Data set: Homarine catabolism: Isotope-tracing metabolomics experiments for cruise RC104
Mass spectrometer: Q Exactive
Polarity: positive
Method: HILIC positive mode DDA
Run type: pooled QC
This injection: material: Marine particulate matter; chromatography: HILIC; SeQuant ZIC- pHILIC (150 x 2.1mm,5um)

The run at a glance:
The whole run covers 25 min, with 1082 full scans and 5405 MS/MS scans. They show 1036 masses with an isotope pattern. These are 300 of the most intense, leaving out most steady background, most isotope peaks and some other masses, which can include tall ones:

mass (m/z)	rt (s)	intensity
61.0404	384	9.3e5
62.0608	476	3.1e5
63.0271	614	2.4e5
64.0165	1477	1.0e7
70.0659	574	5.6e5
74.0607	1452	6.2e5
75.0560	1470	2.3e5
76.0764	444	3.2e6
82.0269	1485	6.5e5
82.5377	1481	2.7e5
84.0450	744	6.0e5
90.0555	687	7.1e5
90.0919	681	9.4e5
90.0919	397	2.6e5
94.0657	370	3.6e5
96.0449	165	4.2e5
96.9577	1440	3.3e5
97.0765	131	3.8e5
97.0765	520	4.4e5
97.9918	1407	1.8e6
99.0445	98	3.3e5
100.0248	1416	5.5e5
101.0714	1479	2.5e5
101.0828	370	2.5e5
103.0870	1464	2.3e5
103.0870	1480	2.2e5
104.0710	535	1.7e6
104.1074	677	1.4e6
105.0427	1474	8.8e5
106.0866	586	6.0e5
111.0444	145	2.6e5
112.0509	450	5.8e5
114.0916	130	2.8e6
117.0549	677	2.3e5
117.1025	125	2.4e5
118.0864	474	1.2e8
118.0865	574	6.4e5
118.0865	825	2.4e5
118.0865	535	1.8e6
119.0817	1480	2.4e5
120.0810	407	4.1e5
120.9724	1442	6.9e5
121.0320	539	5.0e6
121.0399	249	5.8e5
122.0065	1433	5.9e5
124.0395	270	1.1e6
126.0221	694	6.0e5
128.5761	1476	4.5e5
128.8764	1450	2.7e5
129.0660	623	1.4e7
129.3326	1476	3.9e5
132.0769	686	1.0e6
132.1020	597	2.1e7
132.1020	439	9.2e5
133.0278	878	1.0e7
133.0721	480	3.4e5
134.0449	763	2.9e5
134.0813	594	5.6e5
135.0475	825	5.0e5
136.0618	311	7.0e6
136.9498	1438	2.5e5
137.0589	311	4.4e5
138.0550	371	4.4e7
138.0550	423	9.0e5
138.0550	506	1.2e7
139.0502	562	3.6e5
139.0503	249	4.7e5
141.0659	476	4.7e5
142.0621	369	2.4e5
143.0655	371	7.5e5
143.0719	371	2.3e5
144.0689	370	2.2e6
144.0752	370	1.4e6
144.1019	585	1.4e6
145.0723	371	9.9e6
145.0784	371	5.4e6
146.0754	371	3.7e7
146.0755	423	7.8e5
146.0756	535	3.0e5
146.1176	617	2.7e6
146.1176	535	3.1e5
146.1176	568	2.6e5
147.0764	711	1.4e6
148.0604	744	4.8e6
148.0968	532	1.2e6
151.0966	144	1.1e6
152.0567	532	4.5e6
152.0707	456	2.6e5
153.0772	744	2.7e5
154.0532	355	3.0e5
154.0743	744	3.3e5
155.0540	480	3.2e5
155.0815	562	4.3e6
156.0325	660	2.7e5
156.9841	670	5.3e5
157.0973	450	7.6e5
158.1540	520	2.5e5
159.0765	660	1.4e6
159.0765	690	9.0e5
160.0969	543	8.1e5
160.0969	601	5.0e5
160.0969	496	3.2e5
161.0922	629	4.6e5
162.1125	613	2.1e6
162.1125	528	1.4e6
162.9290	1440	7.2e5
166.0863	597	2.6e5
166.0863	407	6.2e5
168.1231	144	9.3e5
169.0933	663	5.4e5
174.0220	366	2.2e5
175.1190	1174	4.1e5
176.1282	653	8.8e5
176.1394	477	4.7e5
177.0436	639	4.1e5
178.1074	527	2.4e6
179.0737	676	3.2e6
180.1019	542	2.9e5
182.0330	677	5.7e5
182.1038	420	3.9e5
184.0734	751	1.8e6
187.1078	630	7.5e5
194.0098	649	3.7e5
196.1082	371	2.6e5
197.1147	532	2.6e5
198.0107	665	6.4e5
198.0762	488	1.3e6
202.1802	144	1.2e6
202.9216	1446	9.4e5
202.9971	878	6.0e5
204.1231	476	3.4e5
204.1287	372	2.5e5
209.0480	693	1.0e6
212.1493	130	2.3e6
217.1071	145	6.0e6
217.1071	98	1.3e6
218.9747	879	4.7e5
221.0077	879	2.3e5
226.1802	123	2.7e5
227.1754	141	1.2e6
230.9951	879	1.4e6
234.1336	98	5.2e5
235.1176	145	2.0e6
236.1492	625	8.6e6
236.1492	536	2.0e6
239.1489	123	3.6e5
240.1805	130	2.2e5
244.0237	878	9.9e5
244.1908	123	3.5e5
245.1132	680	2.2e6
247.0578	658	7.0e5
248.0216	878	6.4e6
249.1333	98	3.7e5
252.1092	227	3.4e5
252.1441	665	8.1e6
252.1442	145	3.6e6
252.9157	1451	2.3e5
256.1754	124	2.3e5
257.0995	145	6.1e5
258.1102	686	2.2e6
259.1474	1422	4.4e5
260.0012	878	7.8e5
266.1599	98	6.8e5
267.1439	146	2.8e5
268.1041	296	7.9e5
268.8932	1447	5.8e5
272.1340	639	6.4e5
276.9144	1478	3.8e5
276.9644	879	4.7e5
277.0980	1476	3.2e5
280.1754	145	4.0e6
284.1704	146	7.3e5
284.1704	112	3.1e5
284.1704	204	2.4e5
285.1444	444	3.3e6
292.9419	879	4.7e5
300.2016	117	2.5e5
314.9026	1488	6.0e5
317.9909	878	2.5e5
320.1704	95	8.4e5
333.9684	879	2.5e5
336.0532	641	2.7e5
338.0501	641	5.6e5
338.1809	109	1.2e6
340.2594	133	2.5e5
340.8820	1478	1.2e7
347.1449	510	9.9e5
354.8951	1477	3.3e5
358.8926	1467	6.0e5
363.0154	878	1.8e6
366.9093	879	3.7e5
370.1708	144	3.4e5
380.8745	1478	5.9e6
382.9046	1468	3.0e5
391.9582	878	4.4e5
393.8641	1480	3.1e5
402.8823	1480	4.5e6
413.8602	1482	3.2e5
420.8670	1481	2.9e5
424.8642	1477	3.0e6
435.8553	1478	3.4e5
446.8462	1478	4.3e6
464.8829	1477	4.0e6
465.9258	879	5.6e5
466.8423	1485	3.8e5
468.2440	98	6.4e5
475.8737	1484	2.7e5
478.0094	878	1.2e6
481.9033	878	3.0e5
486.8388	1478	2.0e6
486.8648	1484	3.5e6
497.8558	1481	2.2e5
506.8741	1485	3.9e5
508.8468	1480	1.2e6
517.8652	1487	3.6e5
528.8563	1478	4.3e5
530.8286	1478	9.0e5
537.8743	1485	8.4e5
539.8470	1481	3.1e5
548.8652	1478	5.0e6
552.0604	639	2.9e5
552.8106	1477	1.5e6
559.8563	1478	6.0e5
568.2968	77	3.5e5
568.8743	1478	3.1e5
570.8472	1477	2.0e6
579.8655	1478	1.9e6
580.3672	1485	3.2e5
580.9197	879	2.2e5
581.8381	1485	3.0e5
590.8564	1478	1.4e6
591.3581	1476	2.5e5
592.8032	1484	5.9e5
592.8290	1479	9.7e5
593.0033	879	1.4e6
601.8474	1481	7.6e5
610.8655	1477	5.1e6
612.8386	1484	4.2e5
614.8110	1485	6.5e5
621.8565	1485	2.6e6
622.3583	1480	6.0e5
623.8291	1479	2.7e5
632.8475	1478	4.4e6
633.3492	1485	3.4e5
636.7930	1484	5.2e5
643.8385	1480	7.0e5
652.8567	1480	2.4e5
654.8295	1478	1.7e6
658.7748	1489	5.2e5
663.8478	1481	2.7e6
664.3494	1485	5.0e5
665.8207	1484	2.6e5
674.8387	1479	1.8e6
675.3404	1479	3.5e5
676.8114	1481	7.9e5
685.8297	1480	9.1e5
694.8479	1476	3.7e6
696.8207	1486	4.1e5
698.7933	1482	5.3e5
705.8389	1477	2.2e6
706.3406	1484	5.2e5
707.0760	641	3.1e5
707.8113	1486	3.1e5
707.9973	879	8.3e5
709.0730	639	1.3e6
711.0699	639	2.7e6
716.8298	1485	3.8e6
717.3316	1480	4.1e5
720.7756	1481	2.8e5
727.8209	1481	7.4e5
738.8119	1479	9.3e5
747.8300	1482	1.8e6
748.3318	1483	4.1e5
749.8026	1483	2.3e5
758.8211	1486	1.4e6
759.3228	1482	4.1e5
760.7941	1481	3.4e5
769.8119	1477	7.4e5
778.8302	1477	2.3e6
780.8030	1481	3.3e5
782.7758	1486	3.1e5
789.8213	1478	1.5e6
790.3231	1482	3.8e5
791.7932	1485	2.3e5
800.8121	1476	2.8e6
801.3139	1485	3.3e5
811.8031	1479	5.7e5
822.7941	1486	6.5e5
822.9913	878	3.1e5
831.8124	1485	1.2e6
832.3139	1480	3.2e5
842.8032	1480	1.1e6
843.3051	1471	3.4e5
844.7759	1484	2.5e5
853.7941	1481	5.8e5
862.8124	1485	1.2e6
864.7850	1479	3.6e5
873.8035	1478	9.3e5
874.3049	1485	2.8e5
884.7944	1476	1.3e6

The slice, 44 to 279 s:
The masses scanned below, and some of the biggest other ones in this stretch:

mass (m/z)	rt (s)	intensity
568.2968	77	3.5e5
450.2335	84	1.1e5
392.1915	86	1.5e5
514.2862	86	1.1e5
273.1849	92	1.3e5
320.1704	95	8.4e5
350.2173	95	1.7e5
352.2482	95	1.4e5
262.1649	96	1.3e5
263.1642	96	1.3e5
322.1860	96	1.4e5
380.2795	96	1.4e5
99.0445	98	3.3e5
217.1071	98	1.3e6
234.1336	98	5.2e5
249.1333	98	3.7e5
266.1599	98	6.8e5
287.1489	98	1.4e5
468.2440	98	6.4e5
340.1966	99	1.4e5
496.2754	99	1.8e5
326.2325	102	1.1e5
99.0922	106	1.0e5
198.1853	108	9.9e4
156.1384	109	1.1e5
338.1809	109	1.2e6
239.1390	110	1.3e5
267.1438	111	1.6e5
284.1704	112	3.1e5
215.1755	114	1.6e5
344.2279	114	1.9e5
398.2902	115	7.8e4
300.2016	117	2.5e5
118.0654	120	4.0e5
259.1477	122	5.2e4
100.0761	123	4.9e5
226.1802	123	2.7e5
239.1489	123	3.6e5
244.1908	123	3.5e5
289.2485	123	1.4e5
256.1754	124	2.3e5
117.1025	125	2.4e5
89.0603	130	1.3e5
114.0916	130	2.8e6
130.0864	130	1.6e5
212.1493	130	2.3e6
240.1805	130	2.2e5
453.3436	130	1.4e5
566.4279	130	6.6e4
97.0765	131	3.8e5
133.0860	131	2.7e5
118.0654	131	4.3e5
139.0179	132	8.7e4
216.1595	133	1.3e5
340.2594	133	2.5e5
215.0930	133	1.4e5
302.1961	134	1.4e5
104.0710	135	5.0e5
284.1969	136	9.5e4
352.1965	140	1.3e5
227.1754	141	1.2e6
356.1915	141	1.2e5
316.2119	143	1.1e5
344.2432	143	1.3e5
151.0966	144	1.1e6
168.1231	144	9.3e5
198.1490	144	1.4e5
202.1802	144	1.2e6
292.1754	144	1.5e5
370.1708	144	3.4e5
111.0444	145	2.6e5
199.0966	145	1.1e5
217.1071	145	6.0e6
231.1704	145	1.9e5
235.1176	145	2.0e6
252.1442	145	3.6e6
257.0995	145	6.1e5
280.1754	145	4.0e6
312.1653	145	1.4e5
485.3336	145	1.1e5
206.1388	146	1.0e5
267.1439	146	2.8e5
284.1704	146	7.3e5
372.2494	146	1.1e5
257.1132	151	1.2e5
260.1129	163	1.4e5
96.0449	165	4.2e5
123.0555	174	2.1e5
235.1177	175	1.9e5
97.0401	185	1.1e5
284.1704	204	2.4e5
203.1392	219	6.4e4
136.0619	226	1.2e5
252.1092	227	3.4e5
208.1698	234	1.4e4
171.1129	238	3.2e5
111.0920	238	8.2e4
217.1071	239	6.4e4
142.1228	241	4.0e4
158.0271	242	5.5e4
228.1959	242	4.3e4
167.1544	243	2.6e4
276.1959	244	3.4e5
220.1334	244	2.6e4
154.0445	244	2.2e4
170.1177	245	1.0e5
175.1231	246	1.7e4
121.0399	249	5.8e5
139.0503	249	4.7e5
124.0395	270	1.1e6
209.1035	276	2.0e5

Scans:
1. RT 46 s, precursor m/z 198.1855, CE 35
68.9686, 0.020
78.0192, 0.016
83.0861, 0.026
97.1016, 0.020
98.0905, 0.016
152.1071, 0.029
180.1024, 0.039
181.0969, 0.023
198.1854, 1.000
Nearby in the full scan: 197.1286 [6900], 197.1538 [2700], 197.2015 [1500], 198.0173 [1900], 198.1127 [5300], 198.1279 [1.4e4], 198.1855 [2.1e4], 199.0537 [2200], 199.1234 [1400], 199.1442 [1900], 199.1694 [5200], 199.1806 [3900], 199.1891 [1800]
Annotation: Tentative composition C12H24NO+. The spectrum may be mixed.

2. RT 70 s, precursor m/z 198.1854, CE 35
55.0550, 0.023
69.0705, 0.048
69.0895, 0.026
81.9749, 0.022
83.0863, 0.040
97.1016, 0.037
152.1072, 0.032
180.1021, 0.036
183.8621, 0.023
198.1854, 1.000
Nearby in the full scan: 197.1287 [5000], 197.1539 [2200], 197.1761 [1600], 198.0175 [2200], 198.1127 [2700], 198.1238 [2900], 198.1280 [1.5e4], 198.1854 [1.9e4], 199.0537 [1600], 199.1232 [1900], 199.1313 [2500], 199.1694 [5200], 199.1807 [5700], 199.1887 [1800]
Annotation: The ion is C12H24NO+. The spectrum may be mixed.

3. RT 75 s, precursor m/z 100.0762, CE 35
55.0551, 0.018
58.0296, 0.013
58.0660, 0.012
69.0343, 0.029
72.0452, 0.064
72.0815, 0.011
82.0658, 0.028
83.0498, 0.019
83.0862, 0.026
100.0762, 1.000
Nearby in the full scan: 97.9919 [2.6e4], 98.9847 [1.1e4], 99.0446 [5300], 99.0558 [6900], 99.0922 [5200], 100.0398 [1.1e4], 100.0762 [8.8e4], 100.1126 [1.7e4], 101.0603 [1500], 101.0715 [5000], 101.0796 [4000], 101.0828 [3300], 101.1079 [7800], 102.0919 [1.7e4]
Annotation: Ion C5H10NO+, likely [M+H]+ of C5H9NO; structure open.
Chance of each structure for C5H9NO [M+H]+:
Butyl isocyanate, CCCCN=C=O: 0.17
4-ethylazetidin-2-one, CCC1CC(=O)N1: 0.07
something else: 0.76
Fragment ions:
55.0551 C4H7+ loss of CH3NO
58.0296 C2H4NO+ loss of C3H6
58.0660 C3H8N+ loss of C2H2O
69.0343 C4H5O+ loss of CH5N
72.0452 C3H6NO+ loss of C2H4
72.0815 C4H10N+ loss of CO
82.0658 C5H8N+ loss of H2O
83.0498 C5H7O+ loss of NH3
100.0762 C5H10NO+ (precursor)

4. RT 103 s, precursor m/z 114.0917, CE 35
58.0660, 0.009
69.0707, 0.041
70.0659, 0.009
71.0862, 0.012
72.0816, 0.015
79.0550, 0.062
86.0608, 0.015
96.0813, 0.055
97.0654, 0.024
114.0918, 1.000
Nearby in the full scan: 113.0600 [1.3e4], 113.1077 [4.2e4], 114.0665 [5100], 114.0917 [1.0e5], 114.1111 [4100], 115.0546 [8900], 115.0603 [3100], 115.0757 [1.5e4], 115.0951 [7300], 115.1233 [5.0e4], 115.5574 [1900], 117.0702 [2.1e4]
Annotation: The ion is C6H12NO+.
Fragment ions:
58.0660 C3H8N+ loss of C3H4O
69.0707 C5H9+ loss of CH3NO
70.0659 C4H8N+ loss of C2H4O
71.0862 C5H11+ loss of HNCO
72.0816 C4H10N+ loss of C2H2O
79.0550 C6H7+ loss of H2O + NH3
86.0608 C4H8NO+ loss of C2H4
96.0813 C6H10N+ loss of H2O
97.0654 C6H9O+ loss of NH3
114.0918 C6H12NO+ (precursor)

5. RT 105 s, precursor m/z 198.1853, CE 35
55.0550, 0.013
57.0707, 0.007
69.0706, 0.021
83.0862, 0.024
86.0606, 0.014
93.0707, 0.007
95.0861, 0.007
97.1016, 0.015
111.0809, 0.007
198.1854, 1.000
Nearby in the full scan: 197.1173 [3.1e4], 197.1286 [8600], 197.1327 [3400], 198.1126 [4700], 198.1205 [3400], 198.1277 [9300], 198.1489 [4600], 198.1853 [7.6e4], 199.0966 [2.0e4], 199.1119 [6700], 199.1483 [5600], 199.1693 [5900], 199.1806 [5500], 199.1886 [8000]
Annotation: The ion is C12H24NO+. Class: Piperidines.
Chance of each structure:
Azacyclotridecan-2-one, O=C1CCCCCCCCCCCN1 as [M+H]+: 0.06
12-Aminododecanoic acid, NCCCCCCCCCCCC(=O)O as [M+H-H2O]+: 0.04
something else: 0.90
Fragment ions:
55.0550 C4H7+ loss of C8H17NO
57.0707 C4H9+ loss of C8H15NO
69.0706 C5H9+ loss of C7H15NO
83.0862 C6H11+ loss of C6H13NO
86.0606 C4H8NO+ loss of C8H16
93.0707 C7H9+
95.0861 C7H11+ loss of C5H13NO
97.1016 C7H13+ loss of C5H11NO
111.0809 C7H11O+ loss of C5H13N
198.1854 C12H24NO+ (precursor)

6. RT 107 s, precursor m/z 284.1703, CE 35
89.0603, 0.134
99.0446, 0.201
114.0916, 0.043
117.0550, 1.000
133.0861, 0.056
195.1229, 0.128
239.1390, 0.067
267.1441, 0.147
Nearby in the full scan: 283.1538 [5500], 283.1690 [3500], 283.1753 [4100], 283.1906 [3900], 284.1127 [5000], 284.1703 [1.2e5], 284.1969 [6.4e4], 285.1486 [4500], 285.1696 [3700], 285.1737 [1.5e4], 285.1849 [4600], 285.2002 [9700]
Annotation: The ion is C11H26NO7+.
Fragment ions:
89.0603 C4H9O2+ loss of C7H17NO5
99.0446 C5H7O2+
117.0550 C5H9O3+
133.0861 C6H13O3+ loss of C5H13NO4
195.1229 C8H19O5+ loss of C3H7NO2
267.1441 C11H23O7+ loss of NH3

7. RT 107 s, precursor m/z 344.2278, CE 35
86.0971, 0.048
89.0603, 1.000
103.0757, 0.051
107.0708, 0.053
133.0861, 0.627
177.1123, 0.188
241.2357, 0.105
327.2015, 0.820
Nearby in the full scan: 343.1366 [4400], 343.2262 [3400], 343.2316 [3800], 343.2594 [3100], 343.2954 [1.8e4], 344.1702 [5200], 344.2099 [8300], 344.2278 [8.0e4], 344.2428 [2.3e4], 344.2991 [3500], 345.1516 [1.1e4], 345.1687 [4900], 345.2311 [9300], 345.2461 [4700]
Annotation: Best structure, with high confidence: heptaethylene glycol, OCCOCCOCCOCCOCCOCCOCCO (C14H30O8, [M+NH4]+). Class: Organooxygen compounds.
Chance of each structure for C14H30O8 [M+NH4]+:
heptaethylene glycol, OCCOCCOCCOCCOCCOCCOCCO: 0.94
something else: 0.06
Fragment ions:
89.0603 C4H9O2+
103.0757 C5H11O2+
107.0708 C4H11O3+
133.0861 C6H13O3+
177.1123 C8H17O4+
327.2015 C14H31O8+ loss of NH3

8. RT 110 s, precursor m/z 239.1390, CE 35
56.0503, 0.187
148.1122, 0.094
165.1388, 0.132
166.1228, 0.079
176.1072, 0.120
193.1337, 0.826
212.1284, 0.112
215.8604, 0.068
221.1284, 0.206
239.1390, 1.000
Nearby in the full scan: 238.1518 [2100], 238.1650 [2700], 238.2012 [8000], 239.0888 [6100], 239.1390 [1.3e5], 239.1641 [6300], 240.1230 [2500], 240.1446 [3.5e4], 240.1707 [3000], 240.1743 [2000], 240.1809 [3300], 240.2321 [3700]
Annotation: The ion is C12H19N2O3+. Class: Carboxylic acids and derivatives.
Chance of each structure for C12H18N2O3 [M+H]+:
O=C(O)C1C2CNCC(C2)C2CCCC(=O)N21: 0.04
2-amino-6-(2-formyl-5-methylpyrrol-1-yl)hexanoic acid, Cc1ccc(C=O)n1CCCCC(N)C(=O)O (in silico): 0.04
O=C(O)C1CC2(CN1)CC1(CCCC1)NC2=O: 0.03
something else: 0.89
Fragment ions:
56.0503 C3H6N+ loss of C9H13NO3
148.1122 C10H14N+ loss of C2H5NO3
165.1388 C10H17N2+ loss of C2H2O3
166.1228 C10H16NO+ loss of C2H3NO2
176.1072 C11H14NO+ loss of CH5NO2
193.1337 C11H17N2O+ loss of CH2O2
212.1284 C11H18NO3+ loss of HCN
221.1284 C12H17N2O2+ loss of H2O
239.1390 C12H19N2O3+ (precursor)

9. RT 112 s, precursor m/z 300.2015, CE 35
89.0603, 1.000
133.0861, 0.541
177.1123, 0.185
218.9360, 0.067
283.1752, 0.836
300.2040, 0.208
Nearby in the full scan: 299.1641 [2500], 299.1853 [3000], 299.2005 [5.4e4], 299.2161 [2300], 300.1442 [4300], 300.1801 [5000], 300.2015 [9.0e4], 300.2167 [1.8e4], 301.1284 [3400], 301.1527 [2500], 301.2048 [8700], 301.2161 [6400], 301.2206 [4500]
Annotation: Best structure, with high confidence: Hexaethylene glycol, OCCOCCOCCOCCOCCOCCO (C12H26O7, [M+NH4]+).
Chance of each structure for C12H26O7 [M+NH4]+:
Hexaethylene glycol, OCCOCCOCCOCCOCCOCCO: 0.92
something else: 0.08
Fragment ions:
89.0603 C4H9O2+
133.0861 C6H13O3+
283.1752 C12H27O7+ loss of NH3
300.2040 C12H30NO7+ (precursor)

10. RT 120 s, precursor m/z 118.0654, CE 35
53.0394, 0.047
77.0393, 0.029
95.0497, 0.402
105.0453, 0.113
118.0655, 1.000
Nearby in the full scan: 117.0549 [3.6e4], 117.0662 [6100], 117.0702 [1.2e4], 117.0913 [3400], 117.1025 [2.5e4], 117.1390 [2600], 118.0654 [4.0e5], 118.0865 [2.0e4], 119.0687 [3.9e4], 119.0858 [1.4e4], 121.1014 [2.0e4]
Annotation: Tentative composition C8H8N+.

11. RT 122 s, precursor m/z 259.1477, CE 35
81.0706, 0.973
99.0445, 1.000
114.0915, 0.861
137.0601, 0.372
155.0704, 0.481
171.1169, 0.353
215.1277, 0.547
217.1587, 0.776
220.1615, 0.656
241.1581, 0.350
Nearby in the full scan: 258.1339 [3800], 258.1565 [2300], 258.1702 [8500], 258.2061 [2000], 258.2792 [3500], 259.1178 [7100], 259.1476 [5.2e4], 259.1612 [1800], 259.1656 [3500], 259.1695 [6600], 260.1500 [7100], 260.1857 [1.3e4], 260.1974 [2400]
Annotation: Tentative formulas, best first: C12H23N2O2S+ 0.47. Fragments with one fitting formula: 171.1169 C13H15+, 114.0915 C6H12NO+, 99.0445 C5H7O2+, 81.0706 C6H9+.

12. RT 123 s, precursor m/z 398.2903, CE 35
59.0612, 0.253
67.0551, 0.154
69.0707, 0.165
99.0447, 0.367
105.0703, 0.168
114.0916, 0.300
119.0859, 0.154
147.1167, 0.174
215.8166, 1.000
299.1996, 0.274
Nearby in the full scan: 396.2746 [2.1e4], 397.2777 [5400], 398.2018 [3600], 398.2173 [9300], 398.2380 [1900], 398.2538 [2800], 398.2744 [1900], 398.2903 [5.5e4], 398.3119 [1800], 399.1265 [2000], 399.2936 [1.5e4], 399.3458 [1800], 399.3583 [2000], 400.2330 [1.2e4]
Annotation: Tentative composition C22H40NO5+.
Fragment ions:
67.0551 C5H7+
69.0707 C5H9+
99.0447 C5H7O2+
105.0703 C8H9+
114.0916 C6H12NO+
119.0859 C9H11+
147.1167 C11H15+

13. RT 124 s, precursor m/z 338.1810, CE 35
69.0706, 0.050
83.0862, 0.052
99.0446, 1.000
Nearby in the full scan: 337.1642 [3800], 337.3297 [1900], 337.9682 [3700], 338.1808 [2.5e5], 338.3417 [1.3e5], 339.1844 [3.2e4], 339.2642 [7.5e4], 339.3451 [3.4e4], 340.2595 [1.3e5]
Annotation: Tentatively C=CC(=O)OCCOCCOCCOCCOCCC(=O)O (C14H24O8, [M+NH4]+). Class: Carboxylic acids and derivatives.
Chance of each structure for C14H24O8 [M+NH4]+:
C=CC(=O)OCCOCCOCCOCCOCCC(=O)O: 0.66
C=C1C(=O)OCCOCCOCCOCCOCCOC1O (in silico): 0.03
something else: 0.31
Fragment ions:
69.0706 C5H9+
83.0862 C6H11+
99.0446 C5H7O2+

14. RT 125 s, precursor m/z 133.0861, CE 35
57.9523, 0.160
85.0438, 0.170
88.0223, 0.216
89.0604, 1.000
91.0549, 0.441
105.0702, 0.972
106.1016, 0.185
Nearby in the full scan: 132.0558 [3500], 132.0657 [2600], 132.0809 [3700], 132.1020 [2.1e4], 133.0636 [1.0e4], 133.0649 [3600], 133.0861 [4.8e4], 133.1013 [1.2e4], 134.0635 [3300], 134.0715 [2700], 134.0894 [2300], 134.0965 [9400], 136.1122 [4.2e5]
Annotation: Fragments with one fitting formula: 89.0604 C4H9O2+. Often a marker: 89.0604 (polyethylene glycol unit); isomers are possible.

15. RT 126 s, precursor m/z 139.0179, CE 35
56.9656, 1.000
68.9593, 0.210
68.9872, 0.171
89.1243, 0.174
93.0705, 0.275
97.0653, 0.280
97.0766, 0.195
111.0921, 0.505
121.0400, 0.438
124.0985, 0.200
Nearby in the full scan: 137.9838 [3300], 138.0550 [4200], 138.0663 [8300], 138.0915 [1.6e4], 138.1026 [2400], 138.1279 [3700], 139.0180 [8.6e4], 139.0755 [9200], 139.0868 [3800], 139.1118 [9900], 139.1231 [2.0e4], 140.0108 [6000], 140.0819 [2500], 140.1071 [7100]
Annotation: No confident match or formula.

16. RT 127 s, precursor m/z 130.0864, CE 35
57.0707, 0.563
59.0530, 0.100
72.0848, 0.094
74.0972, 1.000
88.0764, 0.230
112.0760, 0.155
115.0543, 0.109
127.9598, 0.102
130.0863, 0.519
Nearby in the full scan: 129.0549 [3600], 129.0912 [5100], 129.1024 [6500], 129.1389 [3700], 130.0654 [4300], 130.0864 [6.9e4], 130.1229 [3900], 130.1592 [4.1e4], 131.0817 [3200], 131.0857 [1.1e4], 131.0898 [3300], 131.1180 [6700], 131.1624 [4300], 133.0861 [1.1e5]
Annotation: Ion C6H12NO2+, likely [M+H]+ of C6H11NO2; structure open.
Chance of each structure for C6H11NO2 [M+H]+:
2-iminohexanoic acid, CCCCC(=N)C(=O)O: 0.07
2-imino-3-methylpentanoic acid, CCC(C)C(=N)C(=O)O: 0.07
N-(2-methylpropyl)-2-oxoacetamide, CC(C)CNC(=O)C=O: 0.06
something else: 0.80
Fragment ions:
57.0707 C4H9+ loss of C2H3NO2
74.0972 C4H12N+ loss of C2O2
88.0764 C4H10NO+ loss of C2H2O
112.0760 C6H10NO+ loss of H2O
130.0863 C6H12NO2+ (precursor)

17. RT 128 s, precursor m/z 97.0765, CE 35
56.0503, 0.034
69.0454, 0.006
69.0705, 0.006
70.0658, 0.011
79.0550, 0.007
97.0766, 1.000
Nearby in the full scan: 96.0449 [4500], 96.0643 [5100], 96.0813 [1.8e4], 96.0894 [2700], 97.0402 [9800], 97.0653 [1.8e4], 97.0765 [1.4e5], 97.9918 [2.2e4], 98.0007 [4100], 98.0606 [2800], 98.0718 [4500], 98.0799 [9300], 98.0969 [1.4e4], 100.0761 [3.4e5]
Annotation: Tentative composition C5H9N2+.
Fragment ions:
56.0503 C3H6N+ loss of C2H3N
69.0454 C3H5N2+ loss of C2H4
70.0658 C4H8N+ loss of HCN
97.0766 C5H9N2+ (precursor)

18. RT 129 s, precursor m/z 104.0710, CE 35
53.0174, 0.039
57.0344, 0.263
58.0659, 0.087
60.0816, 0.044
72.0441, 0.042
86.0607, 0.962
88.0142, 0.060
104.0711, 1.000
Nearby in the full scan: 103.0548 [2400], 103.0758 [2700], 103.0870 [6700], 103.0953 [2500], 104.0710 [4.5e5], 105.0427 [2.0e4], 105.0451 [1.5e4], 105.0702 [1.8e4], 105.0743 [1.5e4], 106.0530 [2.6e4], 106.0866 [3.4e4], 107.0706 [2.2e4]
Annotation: Likely 3-aminoisobutanoic acid, CC(CN)C(=O)O (C4H9NO2, [M+H]+).
Chance of each structure for C4H9NO2 [M+H]+:
3-aminoisobutanoic acid, CC(CN)C(=O)O: 0.80
something else: 0.20
Fragment ions:
57.0344 C3H5O+ loss of CH5NO
58.0659 C3H8N+ loss of CH2O2
60.0816 C3H10N+ loss of CO2
72.0441 C3H6NO+ loss of CH4O
86.0607 C4H8NO+ loss of H2O
104.0711 C4H10NO2+ (precursor)

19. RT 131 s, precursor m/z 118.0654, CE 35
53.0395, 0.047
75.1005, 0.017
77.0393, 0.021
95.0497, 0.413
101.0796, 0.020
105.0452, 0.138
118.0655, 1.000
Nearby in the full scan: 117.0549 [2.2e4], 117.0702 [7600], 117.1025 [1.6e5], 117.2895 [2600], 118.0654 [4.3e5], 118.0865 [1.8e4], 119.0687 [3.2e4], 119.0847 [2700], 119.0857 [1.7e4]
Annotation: Tentative composition C8H8N+.

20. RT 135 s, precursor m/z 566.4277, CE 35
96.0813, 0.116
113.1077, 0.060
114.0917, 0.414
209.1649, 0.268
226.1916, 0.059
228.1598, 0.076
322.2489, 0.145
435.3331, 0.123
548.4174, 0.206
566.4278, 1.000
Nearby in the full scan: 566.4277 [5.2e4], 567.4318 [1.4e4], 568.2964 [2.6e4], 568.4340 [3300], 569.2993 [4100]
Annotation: Tentatively O=C1CCCCCNC(=O)CCCCCNC(=O)CCCCCNC(=O)CCCCCNC(=O)CCCCCN1 (C30H55N5O5, [M+H]+).
Chance of each structure for C30H55N5O5 [M+H]+:
O=C1CCCCCNC(=O)CCCCCNC(=O)CCCCCNC(=O)CCCCCNC(=O)CCCCCN1: 0.58
something else: 0.42
Fragment ions:
96.0813 C6H10N+
113.1077 C6H13N2+
114.0917 C6H12NO+
209.1649 C12H21N2O+
226.1916 C12H24N3O+
228.1598 C12H22NO3+
435.3331 C24H43N4O3+ loss of C6H13NO2
548.4174 C30H54N5O4+ loss of H2O
566.4278 C30H56N5O5+ (precursor)

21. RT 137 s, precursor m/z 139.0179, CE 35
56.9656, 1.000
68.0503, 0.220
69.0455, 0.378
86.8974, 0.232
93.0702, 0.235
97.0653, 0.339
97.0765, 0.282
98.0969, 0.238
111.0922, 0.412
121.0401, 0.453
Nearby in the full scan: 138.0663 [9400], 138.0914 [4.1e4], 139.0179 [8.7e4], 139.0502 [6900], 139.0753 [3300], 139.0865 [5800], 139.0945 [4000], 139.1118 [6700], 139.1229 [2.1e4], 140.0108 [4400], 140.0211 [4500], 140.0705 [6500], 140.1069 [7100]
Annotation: Likely calcium adduct ion: CaC4H7N2O+. A better scan would help confirm this.

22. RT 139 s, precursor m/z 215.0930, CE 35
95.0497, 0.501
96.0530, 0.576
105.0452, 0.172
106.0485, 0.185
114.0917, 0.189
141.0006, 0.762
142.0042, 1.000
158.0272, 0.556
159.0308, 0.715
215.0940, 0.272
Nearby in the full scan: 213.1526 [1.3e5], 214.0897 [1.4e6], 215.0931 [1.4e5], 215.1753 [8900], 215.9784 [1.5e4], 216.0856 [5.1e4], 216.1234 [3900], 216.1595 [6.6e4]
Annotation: Precursor loses C4H8 to 159.0308. Fragments with one fitting formula: 114.0917 C6H12NO+, 105.0452 C6H5N2+, 95.0497 C6H7O+.

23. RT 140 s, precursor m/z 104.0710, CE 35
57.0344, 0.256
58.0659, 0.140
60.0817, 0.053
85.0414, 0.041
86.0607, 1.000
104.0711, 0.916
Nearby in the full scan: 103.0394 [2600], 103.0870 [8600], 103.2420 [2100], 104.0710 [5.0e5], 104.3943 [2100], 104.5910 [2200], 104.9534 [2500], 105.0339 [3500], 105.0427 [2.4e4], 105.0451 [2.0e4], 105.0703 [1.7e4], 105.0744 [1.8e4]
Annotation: Likely 3-aminoisobutanoic acid, CC(CN)C(=O)O (C4H9NO2, [M+H]+).
Chance of each structure for C4H9NO2 [M+H]+:
3-aminoisobutanoic acid, CC(CN)C(=O)O: 0.80
something else: 0.20
Fragment ions:
57.0344 C3H5O+ loss of CH5NO
58.0659 C3H8N+ loss of CH2O2
60.0817 C3H10N+ loss of CO2
86.0607 C4H8NO+ loss of H2O
104.0711 C4H10NO2+ (precursor)

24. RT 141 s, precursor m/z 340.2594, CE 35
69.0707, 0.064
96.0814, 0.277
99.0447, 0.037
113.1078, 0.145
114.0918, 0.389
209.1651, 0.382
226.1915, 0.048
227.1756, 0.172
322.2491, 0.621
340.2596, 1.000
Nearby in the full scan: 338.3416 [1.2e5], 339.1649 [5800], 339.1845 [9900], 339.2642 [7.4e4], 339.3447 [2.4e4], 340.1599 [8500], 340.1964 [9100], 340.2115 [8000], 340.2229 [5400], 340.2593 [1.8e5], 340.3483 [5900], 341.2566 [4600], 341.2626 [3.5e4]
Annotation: Likely O=C1CCCCCNC(=O)CCCCCNC(=O)CCCCCN1 (C18H33N3O3, [M+H]+). Class: Lactams.
Chance of each structure for C18H33N3O3 [M+H]+:
O=C1CCCCCNC(=O)CCCCCNC(=O)CCCCCN1: 0.75
something else: 0.25
Fragment ions:
69.0707 C5H9+
96.0814 C6H10N+
99.0447 C5H7O2+
113.1078 C6H13N2+
114.0918 C6H12NO+
209.1651 C12H21N2O+ loss of C6H13NO2
226.1915 C12H24N3O+ loss of C6H10O2
227.1756 C12H23N2O2+ loss of C6H11NO
322.2491 C18H32N3O2+ loss of H2O
340.2596 C18H34N3O3+ (precursor)

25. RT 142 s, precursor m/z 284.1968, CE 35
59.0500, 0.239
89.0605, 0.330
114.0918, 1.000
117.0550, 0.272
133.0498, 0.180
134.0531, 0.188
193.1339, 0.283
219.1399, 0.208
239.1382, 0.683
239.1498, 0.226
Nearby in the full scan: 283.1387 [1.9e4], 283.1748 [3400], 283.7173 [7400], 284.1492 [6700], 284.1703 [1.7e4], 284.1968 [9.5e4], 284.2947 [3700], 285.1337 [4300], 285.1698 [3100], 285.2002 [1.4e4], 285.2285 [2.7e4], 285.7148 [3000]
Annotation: Tentative composition C14H26N3O3+. A better scan would help confirm this.
Fragment ions:
59.0500 C3H7O+
114.0918 C6H12NO+ loss of C8H14N2O2
117.0550 C5H9O3+ loss of C9H17N3
193.1339 C11H17N2O+ loss of C3H9NO2

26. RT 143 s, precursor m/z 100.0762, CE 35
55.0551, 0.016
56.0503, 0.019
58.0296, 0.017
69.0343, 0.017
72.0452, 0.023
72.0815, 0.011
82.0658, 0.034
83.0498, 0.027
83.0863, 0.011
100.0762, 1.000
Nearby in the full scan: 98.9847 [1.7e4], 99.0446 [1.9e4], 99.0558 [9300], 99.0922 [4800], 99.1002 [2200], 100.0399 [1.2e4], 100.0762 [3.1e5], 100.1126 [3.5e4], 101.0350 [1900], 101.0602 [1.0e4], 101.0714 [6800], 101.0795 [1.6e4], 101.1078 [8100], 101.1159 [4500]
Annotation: Ion C5H10NO+, likely [M+H]+ of C5H9NO; structure open.
Fragment ions:
55.0551 C4H7+ loss of CH3NO
56.0503 C3H6N+ loss of C2H4O
58.0296 C2H4NO+ loss of C3H6
69.0343 C4H5O+ loss of CH5N
72.0452 C3H6NO+ loss of C2H4
72.0815 C4H10N+ loss of CO
82.0658 C5H8N+ loss of H2O
83.0498 C5H7O+ loss of NH3
100.0762 C5H10NO+ (precursor)

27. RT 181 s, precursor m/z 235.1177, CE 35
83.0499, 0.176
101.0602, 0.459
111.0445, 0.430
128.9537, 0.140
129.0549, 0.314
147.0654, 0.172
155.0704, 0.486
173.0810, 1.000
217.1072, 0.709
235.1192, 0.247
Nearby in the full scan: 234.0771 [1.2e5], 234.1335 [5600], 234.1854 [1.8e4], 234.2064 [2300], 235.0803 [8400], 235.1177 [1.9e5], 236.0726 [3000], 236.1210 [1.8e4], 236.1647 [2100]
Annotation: Tentatively 6-[2-(2-hydroxyethoxy)ethoxy]-6-oxohexanoic acid, O=C(O)CCCCC(=O)OCCOCCO (C10H18O6, [M+H]+). Class: Hydroxy acids and derivatives.
Chance of each structure for C10H18O6 [M+H]+:
6-[2-(2-hydroxyethoxy)ethoxy]-6-oxohexanoic acid, O=C(O)CCCCC(=O)OCCOCCO: 0.53
bis(2-hydroxyethyl) hexanedioate, O=C(CCCCC(=O)OCCO)OCCO: 0.18
something else: 0.29
Fragment ions:
83.0499 C5H7O+ loss of C5H12O5
101.0602 C5H9O2+ loss of C5H10O4
111.0445 C6H7O2+
129.0549 C6H9O3+ loss of C4H10O3
147.0654 C6H11O4+ loss of C4H8O2
155.0704 C8H11O3+
173.0810 C8H13O4+ loss of C2H6O2
217.1072 C10H17O5+ loss of H2O
235.1192 C10H19O6+ (precursor)

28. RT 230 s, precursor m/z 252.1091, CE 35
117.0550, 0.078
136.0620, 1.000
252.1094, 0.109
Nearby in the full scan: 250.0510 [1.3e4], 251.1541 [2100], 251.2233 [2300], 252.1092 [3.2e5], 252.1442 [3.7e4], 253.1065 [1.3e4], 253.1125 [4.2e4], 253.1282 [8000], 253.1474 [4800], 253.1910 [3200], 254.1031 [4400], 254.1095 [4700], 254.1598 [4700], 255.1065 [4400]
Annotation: Putatively Deoxyadenosine (C10H13N5O3, [M+H]+): Nc1ncnc2c1ncn2C1CC(O)C(CO)O1.
Fragment ions:
117.0550 C5H9O3+ loss of C5H5N5
136.0620 C5H6N5+ protonated adenine
252.1094 C10H14N5O3+ (precursor)

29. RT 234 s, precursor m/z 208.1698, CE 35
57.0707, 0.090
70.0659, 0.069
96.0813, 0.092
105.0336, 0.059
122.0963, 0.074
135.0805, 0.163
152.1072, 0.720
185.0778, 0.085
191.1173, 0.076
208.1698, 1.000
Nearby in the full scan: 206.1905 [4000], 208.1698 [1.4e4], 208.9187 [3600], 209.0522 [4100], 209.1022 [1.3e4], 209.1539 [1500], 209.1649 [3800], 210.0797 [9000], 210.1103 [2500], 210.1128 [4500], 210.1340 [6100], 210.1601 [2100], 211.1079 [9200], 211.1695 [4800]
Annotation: The ion is C13H22NO+.
Fragment ions:
57.0707 C4H9+ loss of C9H13NO
70.0659 C4H8N+ loss of C9H14O
96.0813 C6H10N+ loss of C7H12O
105.0336 C7H5O+
122.0963 C8H12N+ loss of C5H10O
135.0805 C9H11O+ loss of C4H11N
152.1072 C9H14NO+ loss of C4H8
208.1698 C13H22NO+ (precursor)

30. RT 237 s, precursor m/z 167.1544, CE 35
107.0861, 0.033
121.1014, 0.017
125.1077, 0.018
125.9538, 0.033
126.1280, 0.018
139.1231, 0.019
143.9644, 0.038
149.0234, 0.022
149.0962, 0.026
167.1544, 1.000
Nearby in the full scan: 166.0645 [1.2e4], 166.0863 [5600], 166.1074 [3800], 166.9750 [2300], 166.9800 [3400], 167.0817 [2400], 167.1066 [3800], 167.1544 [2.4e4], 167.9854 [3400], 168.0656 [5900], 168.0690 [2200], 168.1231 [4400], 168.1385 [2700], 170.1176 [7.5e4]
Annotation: Tentative composition C10H19N2+. A better scan would help confirm this.

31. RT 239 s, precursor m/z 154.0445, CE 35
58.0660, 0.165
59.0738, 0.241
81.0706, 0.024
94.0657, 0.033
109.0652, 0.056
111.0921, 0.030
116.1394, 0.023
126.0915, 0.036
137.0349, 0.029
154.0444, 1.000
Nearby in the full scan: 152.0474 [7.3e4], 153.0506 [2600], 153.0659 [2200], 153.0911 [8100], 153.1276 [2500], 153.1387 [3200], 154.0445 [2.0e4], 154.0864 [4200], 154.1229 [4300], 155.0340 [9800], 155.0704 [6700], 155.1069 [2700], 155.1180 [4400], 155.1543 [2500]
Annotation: Fragments with one fitting formula: 109.0652 C7H9O+, 94.0657 C6H8N+, 81.0706 C6H9+.

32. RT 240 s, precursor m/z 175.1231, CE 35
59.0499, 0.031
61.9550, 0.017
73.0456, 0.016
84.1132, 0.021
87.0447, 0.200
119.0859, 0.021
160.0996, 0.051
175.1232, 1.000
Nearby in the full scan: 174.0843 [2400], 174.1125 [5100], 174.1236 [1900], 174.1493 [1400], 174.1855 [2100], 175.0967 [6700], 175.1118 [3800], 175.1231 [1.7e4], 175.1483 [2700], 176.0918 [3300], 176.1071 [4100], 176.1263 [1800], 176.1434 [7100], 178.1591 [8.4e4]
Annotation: Tentative composition C11H15N2+. A better scan would help confirm this.

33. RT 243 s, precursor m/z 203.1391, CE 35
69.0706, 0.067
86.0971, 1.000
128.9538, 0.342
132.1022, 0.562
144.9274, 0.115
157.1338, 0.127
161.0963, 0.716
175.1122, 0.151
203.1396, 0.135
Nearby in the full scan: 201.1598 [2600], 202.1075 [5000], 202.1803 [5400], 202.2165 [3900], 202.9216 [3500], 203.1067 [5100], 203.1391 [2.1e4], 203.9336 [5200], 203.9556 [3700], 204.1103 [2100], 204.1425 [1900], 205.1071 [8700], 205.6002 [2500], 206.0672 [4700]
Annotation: Ion C9H19N2O3+, likely [M+H]+ of C9H18N2O3; structure open. Class: Carboxylic acids and derivatives.
Chance of each structure for C9H18N2O3 [M+H]+:
Ala-Ile, CCC(C)C(NC(=O)C(C)N)C(=O)O: 0.11
Ala-Leu, CC(C)CC(NC(=O)C(C)N)C(=O)O: 0.06
something else: 0.83
Fragment ions:
69.0706 C5H9+ loss of C4H10N2O3
86.0971 C5H12N+ loss of C4H7NO3
132.1022 C6H14NO2+ loss of C3H5NO
157.1338 C8H17N2O+ loss of CH2O2
203.1396 C9H19N2O3+ (precursor)

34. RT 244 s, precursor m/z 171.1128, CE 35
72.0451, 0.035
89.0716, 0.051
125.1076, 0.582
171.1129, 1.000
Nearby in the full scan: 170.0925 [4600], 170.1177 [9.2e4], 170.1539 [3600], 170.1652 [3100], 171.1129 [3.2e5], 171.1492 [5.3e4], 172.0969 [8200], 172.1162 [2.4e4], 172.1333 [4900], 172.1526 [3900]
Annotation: Ion C8H15N2O2+, likely [M+H]+ of C8H14N2O2; structure open.
Fragment ions:
72.0451 C3H6NO+ loss of C5H9NO
89.0716 C3H9N2O+ loss of C5H6O
125.1076 C7H13N2+ loss of CH2O2
171.1129 C8H15N2O2+ (precursor)

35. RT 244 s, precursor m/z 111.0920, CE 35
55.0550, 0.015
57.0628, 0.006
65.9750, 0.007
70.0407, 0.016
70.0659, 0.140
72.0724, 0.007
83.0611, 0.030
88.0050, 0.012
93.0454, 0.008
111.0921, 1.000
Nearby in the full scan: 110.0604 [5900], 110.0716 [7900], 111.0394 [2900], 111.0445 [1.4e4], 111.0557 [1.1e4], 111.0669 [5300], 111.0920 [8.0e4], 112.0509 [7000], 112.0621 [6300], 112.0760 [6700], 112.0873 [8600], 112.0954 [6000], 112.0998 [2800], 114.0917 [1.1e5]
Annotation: The ion is C6H11N2+.
Fragment ions:
55.0550 C4H7+ loss of C2H4N2
70.0659 C4H8N+ loss of C2H3N
83.0611 C4H7N2+ loss of C2H4
111.0921 C6H11N2+ (precursor)

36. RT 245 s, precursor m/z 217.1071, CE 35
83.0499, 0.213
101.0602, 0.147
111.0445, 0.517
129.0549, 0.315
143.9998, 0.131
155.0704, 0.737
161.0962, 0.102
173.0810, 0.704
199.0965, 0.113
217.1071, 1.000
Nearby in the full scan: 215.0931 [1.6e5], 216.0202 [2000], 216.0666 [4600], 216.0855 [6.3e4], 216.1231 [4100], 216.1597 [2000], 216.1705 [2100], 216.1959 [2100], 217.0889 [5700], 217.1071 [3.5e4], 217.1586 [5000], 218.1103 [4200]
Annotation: The ion is C10H17O5+.
Fragment ions:
83.0499 C5H7O+ loss of C5H10O4
101.0602 C5H9O2+ loss of C5H8O3
111.0445 C6H7O2+ loss of C4H10O3
129.0549 C6H9O3+ loss of C4H8O2
155.0704 C8H11O3+ loss of C2H6O2
173.0810 C8H13O4+ loss of C2H4O
199.0965 C10H15O4+ loss of H2O
217.1071 C10H17O5+ (precursor)

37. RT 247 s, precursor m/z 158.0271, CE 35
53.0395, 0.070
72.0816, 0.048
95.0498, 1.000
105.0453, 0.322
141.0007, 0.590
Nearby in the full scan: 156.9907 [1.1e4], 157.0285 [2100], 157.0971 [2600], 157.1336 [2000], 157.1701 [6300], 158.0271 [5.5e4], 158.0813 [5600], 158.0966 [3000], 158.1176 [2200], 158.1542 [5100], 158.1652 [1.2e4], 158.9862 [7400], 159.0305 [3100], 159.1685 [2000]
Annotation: Putatively Benzenesulfonamide (C6H7NO2S, [M+H]+): N=S(=O)(O)c1ccccc1.
Fragment ions:
53.0395 C4H5+ loss of C2H3NO2S
95.0498 C6H7O+ loss of HNOS
141.0007 C6H5O2S+ loss of NH3

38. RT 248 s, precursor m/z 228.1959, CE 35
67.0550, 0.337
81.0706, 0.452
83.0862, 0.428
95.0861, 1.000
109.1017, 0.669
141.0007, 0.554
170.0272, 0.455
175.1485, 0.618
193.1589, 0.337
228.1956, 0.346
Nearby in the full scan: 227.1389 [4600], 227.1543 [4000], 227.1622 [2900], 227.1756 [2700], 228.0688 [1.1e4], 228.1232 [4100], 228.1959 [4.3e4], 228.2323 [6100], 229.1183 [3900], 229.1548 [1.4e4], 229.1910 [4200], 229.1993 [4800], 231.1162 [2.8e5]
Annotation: The ion is C13H26NO2+.
Fragment ions:
67.0550 C5H7+ loss of C8H19NO2
81.0706 C6H9+ loss of C7H17NO2
83.0862 C6H11+ loss of C7H15NO2
95.0861 C7H11+ loss of C6H15NO2
109.1017 C8H13+ loss of C5H13NO2
175.1485 C13H19+ loss of 2 H2O + NH3
193.1589 C13H21O+ loss of H2O + NH3
228.1956 C13H26NO2+ (precursor)

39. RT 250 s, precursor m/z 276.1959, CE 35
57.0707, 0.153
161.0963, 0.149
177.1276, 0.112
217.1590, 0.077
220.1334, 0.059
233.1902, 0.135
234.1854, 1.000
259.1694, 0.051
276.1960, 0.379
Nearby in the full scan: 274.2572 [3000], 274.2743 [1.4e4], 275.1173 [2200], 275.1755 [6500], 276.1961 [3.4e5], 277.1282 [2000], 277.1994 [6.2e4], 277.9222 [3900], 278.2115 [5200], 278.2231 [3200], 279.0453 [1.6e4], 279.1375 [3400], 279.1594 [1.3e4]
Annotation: The ion is C17H26NO2+.
Chance of each structure for C17H25NO2 [M+H]+:
CC(C)(C)c1cc(C2CC(=O)N2)cc(C(C)(C)C)c1O (in silico): 0.10
3-(3,5-ditert-butyl-2-hydroxyphenyl)prop-2-enamide, CC(C)(C)c1cc(C=CC(N)=O)c(O)c(C(C)(C)C)c1: 0.03
something else: 0.87
Fragment ions:
57.0707 C4H9+
161.0963 C11H13O+ loss of C6H13NO
177.1276 C12H17O+ loss of C5H9NO
217.1590 C15H21O+ loss of C2H5NO
220.1334 C13H18NO2+ loss of C4H8
233.1902 C16H25O+ loss of HNCO
234.1854 C15H24NO+ loss of C2H2O
259.1694 C17H23O2+ loss of NH3
276.1960 C17H26NO2+ (precursor)

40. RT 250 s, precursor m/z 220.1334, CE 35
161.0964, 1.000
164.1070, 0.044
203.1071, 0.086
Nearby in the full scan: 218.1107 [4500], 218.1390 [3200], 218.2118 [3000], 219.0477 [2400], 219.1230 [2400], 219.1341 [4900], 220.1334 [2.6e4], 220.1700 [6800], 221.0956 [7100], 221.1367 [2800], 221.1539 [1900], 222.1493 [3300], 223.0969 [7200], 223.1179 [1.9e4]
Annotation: The ion is C13H18NO2+.
Fragment ions:
161.0964 C11H13O+ loss of C2H5NO
164.1070 C10H14NO+ loss of C3H4O
203.1071 C13H15O2+ loss of NH3

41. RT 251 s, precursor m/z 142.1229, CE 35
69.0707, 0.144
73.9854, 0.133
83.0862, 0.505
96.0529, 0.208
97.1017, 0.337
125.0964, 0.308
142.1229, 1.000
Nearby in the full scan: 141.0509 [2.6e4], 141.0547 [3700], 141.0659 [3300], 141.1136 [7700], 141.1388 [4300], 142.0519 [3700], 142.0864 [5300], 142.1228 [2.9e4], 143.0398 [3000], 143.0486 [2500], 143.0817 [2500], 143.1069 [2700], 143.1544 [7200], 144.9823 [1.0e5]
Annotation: The ion is C8H16NO+.
Fragment ions:
69.0707 C5H9+ loss of C3H7NO
83.0862 C6H11+ loss of C2H5NO
97.1017 C7H13+ loss of CH3NO
125.0964 C8H13O+ loss of NH3
142.1229 C8H16NO+ (precursor)

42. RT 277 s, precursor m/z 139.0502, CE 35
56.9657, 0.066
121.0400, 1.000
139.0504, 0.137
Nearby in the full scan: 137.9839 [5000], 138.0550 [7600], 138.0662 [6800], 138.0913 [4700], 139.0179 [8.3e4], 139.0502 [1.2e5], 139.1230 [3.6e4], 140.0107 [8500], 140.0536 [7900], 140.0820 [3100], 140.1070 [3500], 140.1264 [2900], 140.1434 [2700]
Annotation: Likely Urocanic acid, O=C(O)C=Cc1cnc[nH]1 (C6H6N2O2, [M+H]+). Class: Azoles. The spectrum may be mixed.
Chance of each structure for C6H6N2O2 [M+H]+:
Urocanic acid, O=C(O)C=Cc1cnc[nH]1: 0.78
something else: 0.22
Fragment ions:
121.0400 C6H5N2O+ loss of H2O
139.0504 C6H7N2O2+ (precursor)

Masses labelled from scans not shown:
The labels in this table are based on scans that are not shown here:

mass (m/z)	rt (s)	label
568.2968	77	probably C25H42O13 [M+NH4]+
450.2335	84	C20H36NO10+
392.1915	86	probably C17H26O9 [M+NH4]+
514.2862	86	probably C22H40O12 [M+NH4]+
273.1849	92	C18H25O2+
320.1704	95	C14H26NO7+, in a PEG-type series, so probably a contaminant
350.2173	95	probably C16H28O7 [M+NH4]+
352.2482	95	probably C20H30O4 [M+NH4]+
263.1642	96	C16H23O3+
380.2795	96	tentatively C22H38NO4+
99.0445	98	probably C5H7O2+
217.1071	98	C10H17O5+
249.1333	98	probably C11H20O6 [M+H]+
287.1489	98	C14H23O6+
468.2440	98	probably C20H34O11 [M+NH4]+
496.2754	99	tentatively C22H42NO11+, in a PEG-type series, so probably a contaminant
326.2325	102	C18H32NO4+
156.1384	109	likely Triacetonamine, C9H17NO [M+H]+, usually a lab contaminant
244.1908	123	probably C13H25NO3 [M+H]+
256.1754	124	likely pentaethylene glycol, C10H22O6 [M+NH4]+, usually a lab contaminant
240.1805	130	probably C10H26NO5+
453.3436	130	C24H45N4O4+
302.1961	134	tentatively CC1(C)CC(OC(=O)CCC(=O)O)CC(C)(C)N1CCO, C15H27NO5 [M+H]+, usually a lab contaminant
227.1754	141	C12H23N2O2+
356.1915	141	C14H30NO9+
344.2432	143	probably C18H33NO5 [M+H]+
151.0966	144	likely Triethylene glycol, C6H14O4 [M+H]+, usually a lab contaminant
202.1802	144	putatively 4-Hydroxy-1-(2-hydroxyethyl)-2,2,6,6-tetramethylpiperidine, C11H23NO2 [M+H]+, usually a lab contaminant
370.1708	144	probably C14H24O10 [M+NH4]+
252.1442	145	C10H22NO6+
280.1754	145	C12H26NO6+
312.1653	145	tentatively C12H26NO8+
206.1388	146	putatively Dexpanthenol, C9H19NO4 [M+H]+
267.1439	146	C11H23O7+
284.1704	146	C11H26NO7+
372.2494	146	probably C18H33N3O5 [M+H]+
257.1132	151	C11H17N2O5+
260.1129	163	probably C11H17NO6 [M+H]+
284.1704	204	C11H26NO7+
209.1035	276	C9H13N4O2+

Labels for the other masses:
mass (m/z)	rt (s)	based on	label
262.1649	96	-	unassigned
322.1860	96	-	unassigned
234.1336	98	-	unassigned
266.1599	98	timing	probably [M+NH4]+ of the molecule that gives 249.1333 (C11H20O6)
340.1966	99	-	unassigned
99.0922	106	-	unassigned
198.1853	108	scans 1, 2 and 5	tentatively C12H24NO+ (the spectrum may be mixed)
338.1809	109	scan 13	tentatively C=CC(=O)OCCOCCOCCOCCOCCC(=O)O, C14H24O8 [M+NH4]+, usually a lab contaminant
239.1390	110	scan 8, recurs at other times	C12H19N2O3+ (perhaps background, or a peak's tail)
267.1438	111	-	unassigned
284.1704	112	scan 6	C11H26NO7+
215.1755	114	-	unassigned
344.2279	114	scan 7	heptaethylene glycol, C14H30O8 [M+NH4]+, usually a lab contaminant
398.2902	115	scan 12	tentatively C22H40NO5+
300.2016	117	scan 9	Hexaethylene glycol, C12H26O7 [M+NH4]+, usually a lab contaminant
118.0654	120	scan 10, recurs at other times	tentatively C8H8N+ (perhaps background, or a peak's tail)
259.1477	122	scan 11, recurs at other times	unassigned (perhaps background, or a peak's tail)
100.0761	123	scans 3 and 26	probably C5H9NO [M+H]+
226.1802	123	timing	probably [M+H-H2O]+ of the molecule that gives 244.1908 (C13H25NO3)
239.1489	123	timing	probably [M+H]+ of the molecule that gives 256.1754 (likely pentaethylene glycol), usually a lab contaminant
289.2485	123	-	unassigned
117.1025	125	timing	probably [M+NH4]+ of the molecule that gives 100.0761 (C5H9NO)
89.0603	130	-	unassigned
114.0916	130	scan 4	C6H12NO+
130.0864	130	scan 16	probably C6H11NO2 [M+H]+
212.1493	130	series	probably a PEG-type polymer or detergent, one of a series 44.026 Da apart in neutral mass
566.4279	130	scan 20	tentatively O=C1CCCCCNC(=O)CCCCCNC(=O)CCCCCNC(=O)CCCCCNC(=O)CCCCCN1, C30H55N5O5 [M+H]+, usually a lab contaminant
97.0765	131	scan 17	tentatively C5H9N2+
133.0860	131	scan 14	unassigned
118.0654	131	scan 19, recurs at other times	tentatively C8H8N+ (perhaps background, or a peak's tail)
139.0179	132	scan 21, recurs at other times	probably a calcium adduct ion (perhaps background, or a peak's tail)
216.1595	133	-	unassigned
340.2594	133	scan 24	likely O=C1CCCCCNC(=O)CCCCCNC(=O)CCCCCN1, C18H33N3O3 [M+H]+, usually a lab contaminant
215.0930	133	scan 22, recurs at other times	unassigned (perhaps background, or a peak's tail)
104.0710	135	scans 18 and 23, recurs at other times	likely 3-aminoisobutanoic acid, C4H9NO2 [M+H]+ (perhaps background, or a peak's tail)
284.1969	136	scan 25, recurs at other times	tentatively C14H26N3O3+ (perhaps background, or a peak's tail)
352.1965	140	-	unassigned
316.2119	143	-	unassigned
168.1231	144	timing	probably [M+NH4]+ of the molecule that gives 151.0966 (likely Triethylene glycol), usually a lab contaminant
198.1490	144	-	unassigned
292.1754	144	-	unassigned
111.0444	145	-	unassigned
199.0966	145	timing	probably [M+H-2H2O]+ of the molecule that gives 252.1442 (C10H18O6)
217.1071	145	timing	probably [M+H-H2O]+ of the molecule that gives 252.1442 (C10H18O6)
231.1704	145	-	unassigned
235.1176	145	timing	probably [M+H]+ of the molecule that gives 252.1442 (C10H18O6)
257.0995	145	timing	probably [M+Na]+ of the molecule that gives 252.1442 (C10H18O6)
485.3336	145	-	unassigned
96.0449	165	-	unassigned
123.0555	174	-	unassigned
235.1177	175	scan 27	tentatively 6-[2-(2-hydroxyethoxy)ethoxy]-6-oxohexanoic acid, C10H18O6 [M+H]+, usually a lab contaminant
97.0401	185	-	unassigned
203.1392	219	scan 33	probably C9H18N2O3 [M+H]+
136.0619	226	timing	probably an in-source fragment of the molecule that gives 252.1092 (putatively Deoxyadenosine)
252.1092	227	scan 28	putatively Deoxyadenosine, C10H13N5O3 [M+H]+
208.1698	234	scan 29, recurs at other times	C13H22NO+ (perhaps background, or a peak's tail)
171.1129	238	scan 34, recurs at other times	probably C8H14N2O2 [M+H]+ (perhaps background, or a peak's tail)
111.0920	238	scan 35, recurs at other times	C6H11N2+ (perhaps background, or a peak's tail)
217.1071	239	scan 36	C10H17O5+
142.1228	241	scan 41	C8H16NO+
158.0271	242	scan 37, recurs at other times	putatively Benzenesulfonamide, C6H7NO2S [M+H]+ (perhaps background, or a peak's tail)
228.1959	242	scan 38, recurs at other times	C13H26NO2+ (perhaps background, or a peak's tail)
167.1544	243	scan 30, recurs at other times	tentatively C10H19N2+ (perhaps background, or a peak's tail)
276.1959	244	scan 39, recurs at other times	C17H26NO2+ (perhaps background, or a peak's tail)
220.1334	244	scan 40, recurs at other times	C13H18NO2+ (perhaps background, or a peak's tail)
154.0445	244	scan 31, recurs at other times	unassigned (perhaps background, or a peak's tail)
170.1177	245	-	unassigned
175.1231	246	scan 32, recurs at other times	tentatively C11H15N2+ (perhaps background, or a peak's tail)
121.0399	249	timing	probably [M+H-H2O]+ of the molecule that gives 139.0503 (likely Urocanic acid)
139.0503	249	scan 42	likely Urocanic acid, C6H6N2O2 [M+H]+ (the spectrum may be mixed)
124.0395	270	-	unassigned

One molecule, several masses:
- At 98 s, 2 masses probably come from one molecule, C11H20O6: 249.1333 [M+H]+ and 266.1599 [M+NH4]+.
- At 123 s, 2 masses probably come from one molecule, C5H9NO: 100.0761 [M+H]+ and 117.1025 [M+NH4]+.
- At 123 s, 2 masses probably come from one molecule, C13H25NO3: 244.1908 [M+H]+ and 226.1802 [M+H-H2O]+.
- At 124 s, 2 masses probably come from one molecule, likely pentaethylene glycol (C10H22O6), usually a lab contaminant: 256.1754 [M+NH4]+ and 239.1489 [M+H]+.
- At 144 s, 2 masses probably come from one molecule, likely Triethylene glycol (C6H14O4), usually a lab contaminant: 151.0966 [M+H]+ and 168.1231 [M+NH4]+.
- At 145 s, 5 masses probably come from one molecule, C10H18O6: 252.1442 [M+NH4]+, 235.1176 [M+H]+, 257.0995 [M+Na]+, 217.1071 [M+H-H2O]+ and 199.0966 [M+H-2H2O]+.
- At 227 s, 2 masses probably come from one molecule, putatively Deoxyadenosine (C10H13N5O3): 252.1092 [M+H]+ and 136.0619 fragment.
- At 249 s, 2 masses probably come from one molecule, likely Urocanic acid (C6H6N2O2): 139.0503 [M+H]+ and 121.0399 [M+H-H2O]+.